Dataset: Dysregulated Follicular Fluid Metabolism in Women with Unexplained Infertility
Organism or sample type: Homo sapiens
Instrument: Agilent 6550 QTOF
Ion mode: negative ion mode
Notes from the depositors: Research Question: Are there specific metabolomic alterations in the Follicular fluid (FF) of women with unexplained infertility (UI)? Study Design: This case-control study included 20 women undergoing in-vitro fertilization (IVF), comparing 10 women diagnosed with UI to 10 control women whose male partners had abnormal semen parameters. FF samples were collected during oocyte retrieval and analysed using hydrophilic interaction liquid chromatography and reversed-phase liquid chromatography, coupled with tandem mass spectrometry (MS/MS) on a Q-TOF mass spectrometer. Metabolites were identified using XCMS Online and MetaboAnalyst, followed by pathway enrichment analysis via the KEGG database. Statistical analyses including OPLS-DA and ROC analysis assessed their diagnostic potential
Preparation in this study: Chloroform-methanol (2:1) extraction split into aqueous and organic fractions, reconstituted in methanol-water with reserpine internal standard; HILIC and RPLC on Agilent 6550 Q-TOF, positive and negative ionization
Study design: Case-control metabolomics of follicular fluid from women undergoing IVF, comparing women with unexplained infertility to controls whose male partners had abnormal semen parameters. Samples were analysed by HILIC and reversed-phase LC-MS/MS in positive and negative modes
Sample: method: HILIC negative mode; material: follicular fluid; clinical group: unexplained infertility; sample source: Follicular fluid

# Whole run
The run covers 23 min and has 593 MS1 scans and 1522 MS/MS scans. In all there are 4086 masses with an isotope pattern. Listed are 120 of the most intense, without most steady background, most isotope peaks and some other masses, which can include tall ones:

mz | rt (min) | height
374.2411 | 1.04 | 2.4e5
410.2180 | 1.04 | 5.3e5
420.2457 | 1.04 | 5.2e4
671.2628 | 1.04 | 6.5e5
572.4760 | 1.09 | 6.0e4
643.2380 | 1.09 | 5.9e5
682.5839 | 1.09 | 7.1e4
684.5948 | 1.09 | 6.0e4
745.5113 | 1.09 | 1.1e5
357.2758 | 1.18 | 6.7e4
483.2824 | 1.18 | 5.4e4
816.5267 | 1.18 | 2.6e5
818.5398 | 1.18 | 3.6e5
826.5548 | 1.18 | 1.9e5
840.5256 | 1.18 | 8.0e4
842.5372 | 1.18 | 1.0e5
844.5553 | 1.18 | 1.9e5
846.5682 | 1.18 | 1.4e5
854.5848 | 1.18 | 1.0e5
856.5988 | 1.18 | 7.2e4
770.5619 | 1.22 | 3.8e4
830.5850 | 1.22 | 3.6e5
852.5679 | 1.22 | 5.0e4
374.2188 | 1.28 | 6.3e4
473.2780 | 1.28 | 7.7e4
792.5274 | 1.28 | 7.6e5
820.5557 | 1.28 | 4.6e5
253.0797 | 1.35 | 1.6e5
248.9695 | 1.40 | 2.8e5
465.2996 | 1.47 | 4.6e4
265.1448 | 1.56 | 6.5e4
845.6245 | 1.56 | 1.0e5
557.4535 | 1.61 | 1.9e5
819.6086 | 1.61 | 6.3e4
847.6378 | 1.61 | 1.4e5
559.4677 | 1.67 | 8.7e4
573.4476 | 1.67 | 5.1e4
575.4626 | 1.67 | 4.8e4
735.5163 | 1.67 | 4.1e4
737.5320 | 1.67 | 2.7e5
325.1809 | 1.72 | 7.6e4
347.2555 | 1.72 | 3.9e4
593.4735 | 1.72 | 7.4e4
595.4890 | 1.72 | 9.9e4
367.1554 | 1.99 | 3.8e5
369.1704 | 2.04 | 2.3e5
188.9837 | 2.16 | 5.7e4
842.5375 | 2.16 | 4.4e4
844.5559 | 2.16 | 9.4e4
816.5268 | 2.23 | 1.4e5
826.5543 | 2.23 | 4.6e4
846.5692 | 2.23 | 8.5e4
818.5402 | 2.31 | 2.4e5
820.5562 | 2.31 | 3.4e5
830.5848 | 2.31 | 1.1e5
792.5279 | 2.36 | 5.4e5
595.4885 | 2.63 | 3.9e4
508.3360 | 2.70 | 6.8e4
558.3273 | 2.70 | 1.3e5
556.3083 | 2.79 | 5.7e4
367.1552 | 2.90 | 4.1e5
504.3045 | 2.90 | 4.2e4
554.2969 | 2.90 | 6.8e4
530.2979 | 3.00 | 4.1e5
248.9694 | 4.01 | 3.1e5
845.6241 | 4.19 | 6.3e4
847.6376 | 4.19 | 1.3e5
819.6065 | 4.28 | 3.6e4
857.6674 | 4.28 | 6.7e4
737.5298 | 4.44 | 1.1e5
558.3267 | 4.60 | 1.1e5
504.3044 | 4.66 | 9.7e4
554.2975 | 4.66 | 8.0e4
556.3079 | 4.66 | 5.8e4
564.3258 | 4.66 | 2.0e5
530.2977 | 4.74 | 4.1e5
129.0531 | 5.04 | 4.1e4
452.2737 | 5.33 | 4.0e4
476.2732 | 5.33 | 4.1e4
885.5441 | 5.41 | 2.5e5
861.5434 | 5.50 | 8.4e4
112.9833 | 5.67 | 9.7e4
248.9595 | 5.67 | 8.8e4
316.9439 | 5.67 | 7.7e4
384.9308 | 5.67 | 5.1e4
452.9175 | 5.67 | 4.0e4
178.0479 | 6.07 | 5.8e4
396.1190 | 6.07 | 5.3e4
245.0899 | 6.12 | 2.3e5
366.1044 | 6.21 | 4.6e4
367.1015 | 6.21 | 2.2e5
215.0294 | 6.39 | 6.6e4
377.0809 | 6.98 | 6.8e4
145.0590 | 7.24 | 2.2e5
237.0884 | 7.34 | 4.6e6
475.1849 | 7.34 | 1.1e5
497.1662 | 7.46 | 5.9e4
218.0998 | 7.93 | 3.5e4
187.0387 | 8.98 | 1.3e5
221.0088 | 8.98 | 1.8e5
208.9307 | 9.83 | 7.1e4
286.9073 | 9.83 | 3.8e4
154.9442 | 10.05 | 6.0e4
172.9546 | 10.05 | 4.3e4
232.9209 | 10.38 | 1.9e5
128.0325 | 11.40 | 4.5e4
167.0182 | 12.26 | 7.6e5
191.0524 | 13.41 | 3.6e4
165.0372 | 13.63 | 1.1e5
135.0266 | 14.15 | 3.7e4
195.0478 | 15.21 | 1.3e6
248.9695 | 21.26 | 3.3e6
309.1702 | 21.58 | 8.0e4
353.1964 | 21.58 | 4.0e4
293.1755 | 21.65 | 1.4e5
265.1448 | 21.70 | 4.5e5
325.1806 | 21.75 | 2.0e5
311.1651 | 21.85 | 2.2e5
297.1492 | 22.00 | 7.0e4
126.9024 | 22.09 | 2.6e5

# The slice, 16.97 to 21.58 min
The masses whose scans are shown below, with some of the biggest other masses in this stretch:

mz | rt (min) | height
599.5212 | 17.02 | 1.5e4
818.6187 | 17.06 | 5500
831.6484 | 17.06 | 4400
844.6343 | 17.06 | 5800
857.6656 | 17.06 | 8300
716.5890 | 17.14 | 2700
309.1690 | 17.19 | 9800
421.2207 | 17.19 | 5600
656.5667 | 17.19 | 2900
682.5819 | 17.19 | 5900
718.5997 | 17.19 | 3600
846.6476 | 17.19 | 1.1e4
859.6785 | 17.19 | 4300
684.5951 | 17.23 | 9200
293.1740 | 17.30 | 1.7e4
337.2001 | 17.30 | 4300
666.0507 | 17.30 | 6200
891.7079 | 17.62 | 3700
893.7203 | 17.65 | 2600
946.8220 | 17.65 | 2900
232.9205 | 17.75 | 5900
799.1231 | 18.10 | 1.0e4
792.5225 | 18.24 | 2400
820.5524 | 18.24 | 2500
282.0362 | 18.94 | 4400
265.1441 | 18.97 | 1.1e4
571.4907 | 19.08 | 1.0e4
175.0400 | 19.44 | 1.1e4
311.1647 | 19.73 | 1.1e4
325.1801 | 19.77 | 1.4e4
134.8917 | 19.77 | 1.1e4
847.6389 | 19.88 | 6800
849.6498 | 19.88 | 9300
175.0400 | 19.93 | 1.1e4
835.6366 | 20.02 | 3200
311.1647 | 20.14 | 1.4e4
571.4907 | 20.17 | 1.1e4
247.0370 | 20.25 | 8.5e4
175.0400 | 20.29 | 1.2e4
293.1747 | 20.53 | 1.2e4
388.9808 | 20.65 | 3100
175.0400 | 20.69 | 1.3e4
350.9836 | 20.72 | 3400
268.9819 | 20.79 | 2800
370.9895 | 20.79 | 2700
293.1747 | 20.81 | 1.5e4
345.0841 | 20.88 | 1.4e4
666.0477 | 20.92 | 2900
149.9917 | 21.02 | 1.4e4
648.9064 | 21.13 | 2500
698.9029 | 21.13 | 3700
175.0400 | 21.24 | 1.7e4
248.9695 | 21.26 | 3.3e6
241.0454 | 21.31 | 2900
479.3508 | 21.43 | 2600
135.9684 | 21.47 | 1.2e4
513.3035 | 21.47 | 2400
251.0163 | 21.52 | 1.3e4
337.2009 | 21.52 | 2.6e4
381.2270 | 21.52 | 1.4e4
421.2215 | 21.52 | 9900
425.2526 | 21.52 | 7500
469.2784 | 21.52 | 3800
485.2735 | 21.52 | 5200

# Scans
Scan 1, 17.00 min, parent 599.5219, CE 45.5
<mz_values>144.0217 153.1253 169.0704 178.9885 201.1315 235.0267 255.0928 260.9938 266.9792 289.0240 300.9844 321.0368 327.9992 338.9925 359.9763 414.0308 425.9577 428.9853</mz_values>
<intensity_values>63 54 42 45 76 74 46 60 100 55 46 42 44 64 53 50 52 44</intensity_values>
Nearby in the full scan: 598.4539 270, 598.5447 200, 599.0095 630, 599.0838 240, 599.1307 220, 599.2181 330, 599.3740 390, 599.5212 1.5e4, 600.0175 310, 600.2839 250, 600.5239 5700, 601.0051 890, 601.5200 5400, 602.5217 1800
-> Tentative composition C36H71O6-. Some main peaks are unassigned, so the spectrum may be mixed.

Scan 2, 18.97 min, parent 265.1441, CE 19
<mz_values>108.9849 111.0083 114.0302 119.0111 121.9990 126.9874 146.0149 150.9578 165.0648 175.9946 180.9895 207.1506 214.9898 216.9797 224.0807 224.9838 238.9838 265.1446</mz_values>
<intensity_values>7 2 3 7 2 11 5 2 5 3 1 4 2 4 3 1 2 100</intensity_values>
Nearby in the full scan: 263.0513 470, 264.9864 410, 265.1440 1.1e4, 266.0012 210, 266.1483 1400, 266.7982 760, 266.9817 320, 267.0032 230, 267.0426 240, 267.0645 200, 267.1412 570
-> Fragments with one fitting formula: 111.0083 C5H3O3-.

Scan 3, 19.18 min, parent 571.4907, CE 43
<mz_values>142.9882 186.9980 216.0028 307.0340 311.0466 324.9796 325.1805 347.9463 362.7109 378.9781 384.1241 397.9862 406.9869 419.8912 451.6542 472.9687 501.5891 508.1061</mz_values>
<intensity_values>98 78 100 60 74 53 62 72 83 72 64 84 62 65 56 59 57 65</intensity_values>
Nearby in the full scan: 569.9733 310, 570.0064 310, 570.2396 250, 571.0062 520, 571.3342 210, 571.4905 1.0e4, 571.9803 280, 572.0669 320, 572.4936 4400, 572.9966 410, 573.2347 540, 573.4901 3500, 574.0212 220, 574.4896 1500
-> Tentative composition C34H67O6-. Some main peaks are unassigned, so the spectrum may be mixed.

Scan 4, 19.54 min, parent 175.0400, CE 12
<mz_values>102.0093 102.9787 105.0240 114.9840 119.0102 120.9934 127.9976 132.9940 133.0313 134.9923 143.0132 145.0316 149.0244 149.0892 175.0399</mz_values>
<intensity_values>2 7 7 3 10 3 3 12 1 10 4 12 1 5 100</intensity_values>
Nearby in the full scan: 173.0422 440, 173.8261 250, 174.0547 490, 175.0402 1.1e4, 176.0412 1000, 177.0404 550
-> Probably not a sample metabolite as such: calcium adduct ion, CaC4H11N2O3-. This scan alone may not settle the call. Confidence 0.80.

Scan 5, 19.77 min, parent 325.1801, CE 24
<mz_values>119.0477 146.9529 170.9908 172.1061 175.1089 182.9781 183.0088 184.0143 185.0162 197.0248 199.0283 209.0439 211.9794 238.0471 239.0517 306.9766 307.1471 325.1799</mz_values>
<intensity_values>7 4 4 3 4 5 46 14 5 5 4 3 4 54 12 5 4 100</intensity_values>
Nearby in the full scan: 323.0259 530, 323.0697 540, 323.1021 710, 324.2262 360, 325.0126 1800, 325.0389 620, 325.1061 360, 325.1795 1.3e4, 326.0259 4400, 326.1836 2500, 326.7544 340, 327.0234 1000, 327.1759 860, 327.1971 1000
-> Tentative composition C18H29O3S-. This spectrum alone may not be enough to confirm it. Some main peaks are unassigned, so the spectrum may be mixed.

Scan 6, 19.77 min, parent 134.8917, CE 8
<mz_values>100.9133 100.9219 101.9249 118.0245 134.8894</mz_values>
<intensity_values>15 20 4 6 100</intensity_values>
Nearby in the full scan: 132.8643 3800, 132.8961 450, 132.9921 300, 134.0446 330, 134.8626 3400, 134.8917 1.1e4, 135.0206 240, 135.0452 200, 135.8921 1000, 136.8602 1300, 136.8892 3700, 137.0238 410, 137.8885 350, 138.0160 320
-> Likely inorganic or metal-containing ion. Confidence 0.80.

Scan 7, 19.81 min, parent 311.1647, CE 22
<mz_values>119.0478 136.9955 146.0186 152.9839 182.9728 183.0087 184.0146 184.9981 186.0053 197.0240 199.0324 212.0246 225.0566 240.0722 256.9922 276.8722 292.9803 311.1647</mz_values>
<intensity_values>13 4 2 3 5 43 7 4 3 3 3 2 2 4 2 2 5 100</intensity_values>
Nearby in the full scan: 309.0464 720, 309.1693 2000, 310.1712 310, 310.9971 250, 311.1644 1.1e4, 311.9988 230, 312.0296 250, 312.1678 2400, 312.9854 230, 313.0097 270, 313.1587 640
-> Tentative composition C20H23O3-. This scan alone may not settle the call.

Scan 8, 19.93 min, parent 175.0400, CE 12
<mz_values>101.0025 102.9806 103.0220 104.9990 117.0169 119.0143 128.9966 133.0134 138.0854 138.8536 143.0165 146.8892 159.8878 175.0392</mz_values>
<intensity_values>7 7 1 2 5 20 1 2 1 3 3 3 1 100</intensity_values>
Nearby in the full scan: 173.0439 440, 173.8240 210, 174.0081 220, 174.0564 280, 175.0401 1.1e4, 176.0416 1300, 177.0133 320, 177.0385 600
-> Tentative composition C10H7O3-. This scan alone may not settle the call.

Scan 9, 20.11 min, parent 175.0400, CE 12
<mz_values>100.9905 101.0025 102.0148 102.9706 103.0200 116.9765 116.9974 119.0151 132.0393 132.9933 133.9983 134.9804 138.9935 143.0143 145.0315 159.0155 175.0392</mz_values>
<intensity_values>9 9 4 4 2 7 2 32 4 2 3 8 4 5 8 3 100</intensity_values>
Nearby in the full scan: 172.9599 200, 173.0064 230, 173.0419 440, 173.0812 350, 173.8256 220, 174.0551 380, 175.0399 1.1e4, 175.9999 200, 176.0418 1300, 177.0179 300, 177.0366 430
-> Mass differences fit CH4O to 143.0143. Tentative composition C10H7O3-. This scan alone may not settle the call.

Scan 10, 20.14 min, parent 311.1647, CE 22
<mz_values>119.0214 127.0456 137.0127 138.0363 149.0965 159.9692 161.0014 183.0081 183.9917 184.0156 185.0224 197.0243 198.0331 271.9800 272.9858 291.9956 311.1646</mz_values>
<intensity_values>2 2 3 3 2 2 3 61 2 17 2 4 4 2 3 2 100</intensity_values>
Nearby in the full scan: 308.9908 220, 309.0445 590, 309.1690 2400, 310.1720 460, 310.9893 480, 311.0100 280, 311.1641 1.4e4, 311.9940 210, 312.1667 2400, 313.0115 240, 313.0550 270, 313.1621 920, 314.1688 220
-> Tentative composition C20H23O3-. This scan alone may not settle the call. Confidence 0.83.

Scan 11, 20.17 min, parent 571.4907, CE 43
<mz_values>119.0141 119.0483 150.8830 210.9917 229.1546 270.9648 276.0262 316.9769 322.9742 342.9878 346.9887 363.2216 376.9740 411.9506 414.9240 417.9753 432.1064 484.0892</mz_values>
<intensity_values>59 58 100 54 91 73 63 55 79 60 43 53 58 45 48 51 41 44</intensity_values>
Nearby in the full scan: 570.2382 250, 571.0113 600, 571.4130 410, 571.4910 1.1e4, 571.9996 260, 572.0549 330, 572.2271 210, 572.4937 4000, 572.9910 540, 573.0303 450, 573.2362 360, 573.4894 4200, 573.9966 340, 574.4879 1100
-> Tentative composition C34H67O6-. Some main peaks are unassigned, so the spectrum may be mixed.

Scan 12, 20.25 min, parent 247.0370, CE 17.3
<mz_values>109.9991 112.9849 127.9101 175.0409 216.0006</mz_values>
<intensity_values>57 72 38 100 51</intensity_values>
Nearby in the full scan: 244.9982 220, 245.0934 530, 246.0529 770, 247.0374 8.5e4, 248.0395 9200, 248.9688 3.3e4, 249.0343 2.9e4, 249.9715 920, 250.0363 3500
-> Tentative composition C8H11N2O5S-. This scan alone may not settle the call. Some main peaks are unassigned, so the spectrum may be mixed.

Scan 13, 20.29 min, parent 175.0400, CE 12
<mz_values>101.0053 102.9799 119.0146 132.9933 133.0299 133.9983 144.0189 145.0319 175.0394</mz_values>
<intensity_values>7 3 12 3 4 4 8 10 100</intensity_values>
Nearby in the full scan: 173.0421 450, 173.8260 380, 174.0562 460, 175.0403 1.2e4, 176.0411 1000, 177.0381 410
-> Probably not a sample metabolite as such: calcium adduct ion, CaC5H10N3Na-. Confidence 0.59.

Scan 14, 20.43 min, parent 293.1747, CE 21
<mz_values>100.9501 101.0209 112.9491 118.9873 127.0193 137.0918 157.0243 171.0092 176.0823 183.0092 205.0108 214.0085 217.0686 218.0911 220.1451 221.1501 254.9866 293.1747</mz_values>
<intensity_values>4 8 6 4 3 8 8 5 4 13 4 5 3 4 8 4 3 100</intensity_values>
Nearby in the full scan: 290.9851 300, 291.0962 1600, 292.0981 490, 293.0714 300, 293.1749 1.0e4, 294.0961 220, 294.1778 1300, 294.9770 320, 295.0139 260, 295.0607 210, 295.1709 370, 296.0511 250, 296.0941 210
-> Tentative composition C17H25O4-. This scan alone may not settle the call.

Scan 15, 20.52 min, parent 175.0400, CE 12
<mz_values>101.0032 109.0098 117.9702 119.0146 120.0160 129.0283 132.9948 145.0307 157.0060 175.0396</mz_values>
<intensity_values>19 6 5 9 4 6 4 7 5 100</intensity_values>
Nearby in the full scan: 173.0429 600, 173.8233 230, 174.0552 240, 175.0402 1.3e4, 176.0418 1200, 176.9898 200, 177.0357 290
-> Mass differences fit CH2O to 145.0307. Ion formula C10H7O3-; adduct and structure open. This scan alone may not settle the call.

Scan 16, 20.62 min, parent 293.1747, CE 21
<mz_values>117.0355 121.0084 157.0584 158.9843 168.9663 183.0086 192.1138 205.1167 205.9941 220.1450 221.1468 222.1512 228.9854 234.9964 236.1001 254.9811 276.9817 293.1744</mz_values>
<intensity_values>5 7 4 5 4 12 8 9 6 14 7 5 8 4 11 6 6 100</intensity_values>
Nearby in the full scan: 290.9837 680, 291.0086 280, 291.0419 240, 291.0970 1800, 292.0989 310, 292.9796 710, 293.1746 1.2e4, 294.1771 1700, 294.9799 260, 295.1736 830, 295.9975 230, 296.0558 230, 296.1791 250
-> Tentative composition C17H25O4-. This scan alone may not settle the call.

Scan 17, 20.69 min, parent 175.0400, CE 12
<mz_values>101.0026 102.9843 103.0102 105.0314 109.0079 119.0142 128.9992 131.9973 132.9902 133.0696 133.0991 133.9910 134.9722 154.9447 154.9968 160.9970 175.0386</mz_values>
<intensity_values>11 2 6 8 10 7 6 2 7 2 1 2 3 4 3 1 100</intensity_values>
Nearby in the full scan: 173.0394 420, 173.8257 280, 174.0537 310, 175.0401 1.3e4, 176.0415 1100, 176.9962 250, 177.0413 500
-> Mass differences fit C2H6O to 128.9992. Ion formula C10H7O3-; adduct and structure open. This scan alone may not settle the call.

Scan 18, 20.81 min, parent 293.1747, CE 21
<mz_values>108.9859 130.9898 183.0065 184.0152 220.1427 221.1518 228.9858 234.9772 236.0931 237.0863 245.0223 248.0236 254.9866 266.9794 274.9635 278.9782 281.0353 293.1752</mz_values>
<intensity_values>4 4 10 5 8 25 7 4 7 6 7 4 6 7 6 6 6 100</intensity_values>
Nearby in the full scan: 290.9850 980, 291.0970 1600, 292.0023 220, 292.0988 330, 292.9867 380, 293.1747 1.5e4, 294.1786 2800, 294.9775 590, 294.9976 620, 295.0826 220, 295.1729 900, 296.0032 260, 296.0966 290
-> Tentative composition C17H25O4-.

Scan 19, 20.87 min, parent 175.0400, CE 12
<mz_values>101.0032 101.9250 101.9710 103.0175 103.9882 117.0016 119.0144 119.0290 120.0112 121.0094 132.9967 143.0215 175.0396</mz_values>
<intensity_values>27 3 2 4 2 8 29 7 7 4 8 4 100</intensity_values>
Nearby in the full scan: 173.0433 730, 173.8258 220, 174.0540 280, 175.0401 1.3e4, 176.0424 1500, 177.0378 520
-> Mass differences fit 3 H2O to 121.0094. Ion formula C10H7O3-; adduct and structure open. This scan alone may not settle the call.

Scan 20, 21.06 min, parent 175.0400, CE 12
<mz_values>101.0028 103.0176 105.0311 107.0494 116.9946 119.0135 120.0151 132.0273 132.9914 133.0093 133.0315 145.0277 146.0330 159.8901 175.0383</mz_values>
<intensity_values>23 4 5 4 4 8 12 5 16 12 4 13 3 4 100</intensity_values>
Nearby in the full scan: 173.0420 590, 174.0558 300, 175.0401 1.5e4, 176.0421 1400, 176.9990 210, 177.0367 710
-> Ion formula C10H7O3-; adduct and structure open. This scan alone may not settle the call.

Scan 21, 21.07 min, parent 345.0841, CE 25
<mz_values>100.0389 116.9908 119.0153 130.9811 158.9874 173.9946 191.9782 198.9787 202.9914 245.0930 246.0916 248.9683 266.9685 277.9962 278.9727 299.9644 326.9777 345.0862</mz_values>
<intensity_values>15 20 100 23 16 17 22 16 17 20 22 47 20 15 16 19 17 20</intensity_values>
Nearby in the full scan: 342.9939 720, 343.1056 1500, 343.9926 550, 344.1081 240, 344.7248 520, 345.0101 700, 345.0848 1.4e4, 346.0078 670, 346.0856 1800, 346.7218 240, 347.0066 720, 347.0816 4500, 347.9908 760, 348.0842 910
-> Fragments with one fitting formula: 100.0389 C4H6NO2-.

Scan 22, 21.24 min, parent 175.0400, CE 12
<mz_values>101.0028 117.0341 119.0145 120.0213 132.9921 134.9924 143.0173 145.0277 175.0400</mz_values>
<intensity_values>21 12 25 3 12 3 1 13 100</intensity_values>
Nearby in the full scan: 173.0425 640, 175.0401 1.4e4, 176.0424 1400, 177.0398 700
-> Mass differences fit C3H6 to 132.9921. Ion formula C10H7O3-; adduct and structure open. This scan alone may not settle the call.

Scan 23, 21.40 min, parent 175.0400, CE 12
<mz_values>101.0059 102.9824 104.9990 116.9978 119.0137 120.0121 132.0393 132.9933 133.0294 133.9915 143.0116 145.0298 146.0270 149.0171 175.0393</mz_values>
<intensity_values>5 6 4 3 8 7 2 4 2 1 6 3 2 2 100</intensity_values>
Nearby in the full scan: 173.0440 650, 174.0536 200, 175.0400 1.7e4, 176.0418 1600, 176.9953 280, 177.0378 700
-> Mass differences fit CH2O to 145.0298, C2H2O to 133.0294, C3H6 to 132.9933. Tentative composition C10H7O3-. This scan alone may not settle the call.

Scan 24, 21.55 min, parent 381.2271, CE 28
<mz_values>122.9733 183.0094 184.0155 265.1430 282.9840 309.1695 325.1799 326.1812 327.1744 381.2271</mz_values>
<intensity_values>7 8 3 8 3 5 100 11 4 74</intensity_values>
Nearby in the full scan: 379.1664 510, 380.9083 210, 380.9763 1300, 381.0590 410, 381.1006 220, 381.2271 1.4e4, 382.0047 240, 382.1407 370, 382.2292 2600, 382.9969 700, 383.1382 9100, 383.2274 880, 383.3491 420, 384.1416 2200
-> Tentative composition C21H33O6-. This scan alone may not settle the call.

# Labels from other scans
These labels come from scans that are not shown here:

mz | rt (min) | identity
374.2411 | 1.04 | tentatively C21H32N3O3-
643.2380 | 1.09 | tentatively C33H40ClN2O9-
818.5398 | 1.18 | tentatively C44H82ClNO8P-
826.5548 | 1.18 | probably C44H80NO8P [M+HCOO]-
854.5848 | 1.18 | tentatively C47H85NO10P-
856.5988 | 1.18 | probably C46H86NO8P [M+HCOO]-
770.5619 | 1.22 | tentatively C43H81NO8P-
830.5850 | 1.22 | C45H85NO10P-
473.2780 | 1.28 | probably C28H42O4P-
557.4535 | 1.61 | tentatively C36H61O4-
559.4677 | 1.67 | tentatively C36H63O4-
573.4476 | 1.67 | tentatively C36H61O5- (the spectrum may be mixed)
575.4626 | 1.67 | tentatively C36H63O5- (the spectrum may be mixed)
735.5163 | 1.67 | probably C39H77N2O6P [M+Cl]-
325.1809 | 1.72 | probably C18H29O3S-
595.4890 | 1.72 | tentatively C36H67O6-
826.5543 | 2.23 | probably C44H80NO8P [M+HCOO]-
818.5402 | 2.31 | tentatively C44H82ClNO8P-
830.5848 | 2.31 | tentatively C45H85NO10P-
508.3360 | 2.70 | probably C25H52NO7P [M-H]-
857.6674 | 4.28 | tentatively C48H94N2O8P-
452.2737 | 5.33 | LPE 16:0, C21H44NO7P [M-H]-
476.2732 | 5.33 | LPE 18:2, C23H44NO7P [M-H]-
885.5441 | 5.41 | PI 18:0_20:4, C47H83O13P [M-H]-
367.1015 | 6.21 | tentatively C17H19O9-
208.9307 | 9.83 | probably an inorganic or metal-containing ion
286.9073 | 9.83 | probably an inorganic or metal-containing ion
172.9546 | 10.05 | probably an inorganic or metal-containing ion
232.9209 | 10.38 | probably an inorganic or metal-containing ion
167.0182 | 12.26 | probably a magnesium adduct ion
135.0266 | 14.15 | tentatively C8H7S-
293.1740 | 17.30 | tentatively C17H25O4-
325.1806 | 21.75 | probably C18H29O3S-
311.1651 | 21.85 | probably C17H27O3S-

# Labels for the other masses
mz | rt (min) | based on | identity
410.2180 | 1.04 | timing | probably [M+Cl]- of the molecule that gives 374.2411 (tentatively C21H33N3O3)
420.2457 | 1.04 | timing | probably [M+HCOO]- of the molecule that gives 374.2411 (tentatively C21H33N3O3)
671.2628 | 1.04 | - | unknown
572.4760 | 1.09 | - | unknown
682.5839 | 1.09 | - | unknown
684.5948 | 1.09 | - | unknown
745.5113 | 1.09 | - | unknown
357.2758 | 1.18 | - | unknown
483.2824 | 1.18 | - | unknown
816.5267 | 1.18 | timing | probably [M+Cl]- of the molecule that gives 826.5548 (C44H80NO8P)
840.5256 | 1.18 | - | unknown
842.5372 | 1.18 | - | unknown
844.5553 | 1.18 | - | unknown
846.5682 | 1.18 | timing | probably [M+Cl]- of the molecule that gives 856.5988 (C46H86NO8P)
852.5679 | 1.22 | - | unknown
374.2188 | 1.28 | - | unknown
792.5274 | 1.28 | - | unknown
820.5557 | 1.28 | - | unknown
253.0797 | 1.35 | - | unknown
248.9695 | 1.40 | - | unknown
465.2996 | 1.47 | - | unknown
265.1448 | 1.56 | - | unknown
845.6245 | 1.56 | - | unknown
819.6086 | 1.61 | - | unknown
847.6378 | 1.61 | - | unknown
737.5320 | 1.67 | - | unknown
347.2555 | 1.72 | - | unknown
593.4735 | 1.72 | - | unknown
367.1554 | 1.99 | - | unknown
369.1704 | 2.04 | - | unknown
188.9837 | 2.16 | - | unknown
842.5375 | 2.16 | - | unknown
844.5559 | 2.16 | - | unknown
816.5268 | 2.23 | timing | probably [M+Cl]- of the molecule that gives 826.5543 (C44H80NO8P)
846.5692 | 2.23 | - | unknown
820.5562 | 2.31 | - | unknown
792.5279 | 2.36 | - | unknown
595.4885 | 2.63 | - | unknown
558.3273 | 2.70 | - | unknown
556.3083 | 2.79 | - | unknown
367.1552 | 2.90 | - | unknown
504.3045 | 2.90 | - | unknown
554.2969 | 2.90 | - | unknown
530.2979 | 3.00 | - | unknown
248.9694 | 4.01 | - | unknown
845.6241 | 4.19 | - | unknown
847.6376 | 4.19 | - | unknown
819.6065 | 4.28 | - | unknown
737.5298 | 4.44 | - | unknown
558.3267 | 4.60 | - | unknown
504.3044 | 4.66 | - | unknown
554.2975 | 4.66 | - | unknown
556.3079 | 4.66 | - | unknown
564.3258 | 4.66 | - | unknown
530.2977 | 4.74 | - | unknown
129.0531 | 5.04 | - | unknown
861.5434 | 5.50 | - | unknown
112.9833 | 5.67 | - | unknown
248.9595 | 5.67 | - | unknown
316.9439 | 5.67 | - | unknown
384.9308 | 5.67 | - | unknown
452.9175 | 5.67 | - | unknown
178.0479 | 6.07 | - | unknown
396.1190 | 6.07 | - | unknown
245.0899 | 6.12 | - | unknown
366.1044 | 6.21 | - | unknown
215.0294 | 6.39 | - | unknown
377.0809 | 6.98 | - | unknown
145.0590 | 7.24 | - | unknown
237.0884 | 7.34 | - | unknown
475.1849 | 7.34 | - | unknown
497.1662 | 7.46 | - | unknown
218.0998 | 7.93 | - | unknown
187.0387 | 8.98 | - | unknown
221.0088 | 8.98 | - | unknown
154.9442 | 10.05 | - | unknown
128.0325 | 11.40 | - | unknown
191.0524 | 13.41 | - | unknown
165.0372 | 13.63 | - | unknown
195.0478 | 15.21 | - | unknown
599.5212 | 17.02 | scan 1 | tentatively C36H71O6- (the spectrum may be mixed)
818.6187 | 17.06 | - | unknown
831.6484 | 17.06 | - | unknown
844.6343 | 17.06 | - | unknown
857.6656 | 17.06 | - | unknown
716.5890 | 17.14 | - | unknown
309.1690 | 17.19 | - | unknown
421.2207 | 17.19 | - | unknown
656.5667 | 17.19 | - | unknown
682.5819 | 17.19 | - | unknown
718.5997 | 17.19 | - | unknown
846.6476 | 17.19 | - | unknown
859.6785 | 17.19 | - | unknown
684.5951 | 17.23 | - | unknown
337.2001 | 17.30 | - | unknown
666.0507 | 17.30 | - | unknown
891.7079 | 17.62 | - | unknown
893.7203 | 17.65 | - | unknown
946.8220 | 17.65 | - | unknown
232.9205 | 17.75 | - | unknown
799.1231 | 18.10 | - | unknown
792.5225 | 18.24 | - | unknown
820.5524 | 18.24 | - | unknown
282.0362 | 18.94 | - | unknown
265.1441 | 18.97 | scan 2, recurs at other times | unknown (perhaps background, or a peak's tail)
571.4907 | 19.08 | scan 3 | tentatively C34H67O6- (the spectrum may be mixed)
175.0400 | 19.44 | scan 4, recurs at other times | probably a calcium adduct ion (perhaps background, or a peak's tail)
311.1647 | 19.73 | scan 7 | tentatively C20H23O3-
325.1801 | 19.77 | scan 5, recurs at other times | tentatively C18H29O3S- (the spectrum may be mixed) (perhaps background, or a peak's tail)
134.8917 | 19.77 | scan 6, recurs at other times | probably an inorganic or metal-containing ion (perhaps background, or a peak's tail)
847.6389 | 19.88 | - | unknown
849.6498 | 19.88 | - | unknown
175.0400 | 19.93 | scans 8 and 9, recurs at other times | tentatively C10H7O3- (perhaps background, or a peak's tail)
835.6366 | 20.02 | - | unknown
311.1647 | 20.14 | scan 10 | tentatively C20H23O3-
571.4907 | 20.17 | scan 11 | tentatively C34H67O6- (the spectrum may be mixed)
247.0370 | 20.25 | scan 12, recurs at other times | tentatively C8H11N2O5S- (the spectrum may be mixed) (perhaps background, or a peak's tail)
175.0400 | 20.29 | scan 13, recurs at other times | probably a calcium adduct ion (perhaps background, or a peak's tail)
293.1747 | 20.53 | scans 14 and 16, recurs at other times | tentatively C17H25O4- (perhaps background, or a peak's tail)
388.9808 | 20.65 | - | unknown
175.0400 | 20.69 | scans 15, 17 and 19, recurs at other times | probably C10H7O3- (perhaps background, or a peak's tail)
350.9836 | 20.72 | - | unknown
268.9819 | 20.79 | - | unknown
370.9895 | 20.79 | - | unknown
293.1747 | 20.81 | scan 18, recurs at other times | tentatively C17H25O4- (perhaps background, or a peak's tail)
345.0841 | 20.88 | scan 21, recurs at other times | unknown (perhaps background, or a peak's tail)
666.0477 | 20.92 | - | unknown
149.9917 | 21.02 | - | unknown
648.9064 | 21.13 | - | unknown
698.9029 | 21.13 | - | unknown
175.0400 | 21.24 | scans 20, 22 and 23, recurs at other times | probably C10H7O3- (perhaps background, or a peak's tail)
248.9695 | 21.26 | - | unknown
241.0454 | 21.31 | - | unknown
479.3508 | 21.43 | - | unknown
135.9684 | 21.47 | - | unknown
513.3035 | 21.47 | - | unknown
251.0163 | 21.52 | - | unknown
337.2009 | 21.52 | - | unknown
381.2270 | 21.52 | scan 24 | tentatively C21H33O6-
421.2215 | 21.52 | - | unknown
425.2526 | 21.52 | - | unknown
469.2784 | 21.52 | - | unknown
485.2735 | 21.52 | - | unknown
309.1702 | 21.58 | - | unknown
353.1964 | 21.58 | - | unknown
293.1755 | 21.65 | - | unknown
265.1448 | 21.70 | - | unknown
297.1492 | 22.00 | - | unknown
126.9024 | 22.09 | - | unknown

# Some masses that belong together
- At 1.04 min, 3 masses probably come from one molecule, C21H33N3O3: 374.2411 [M-H]-, 420.2457 [M+HCOO]- and 410.2180 [M+Cl]-.
- At 1.18 min, 2 masses probably come from one molecule, C44H80NO8P: 826.5548 [M+HCOO]- and 816.5267 [M+Cl]-.
- At 1.18 min, 2 masses probably come from one molecule, C46H86NO8P: 856.5988 [M+HCOO]- and 846.5682 [M+Cl]-.
- At 2.23 min, 2 masses probably come from one molecule, C44H80NO8P: 826.5543 [M+HCOO]- and 816.5268 [M+Cl]-.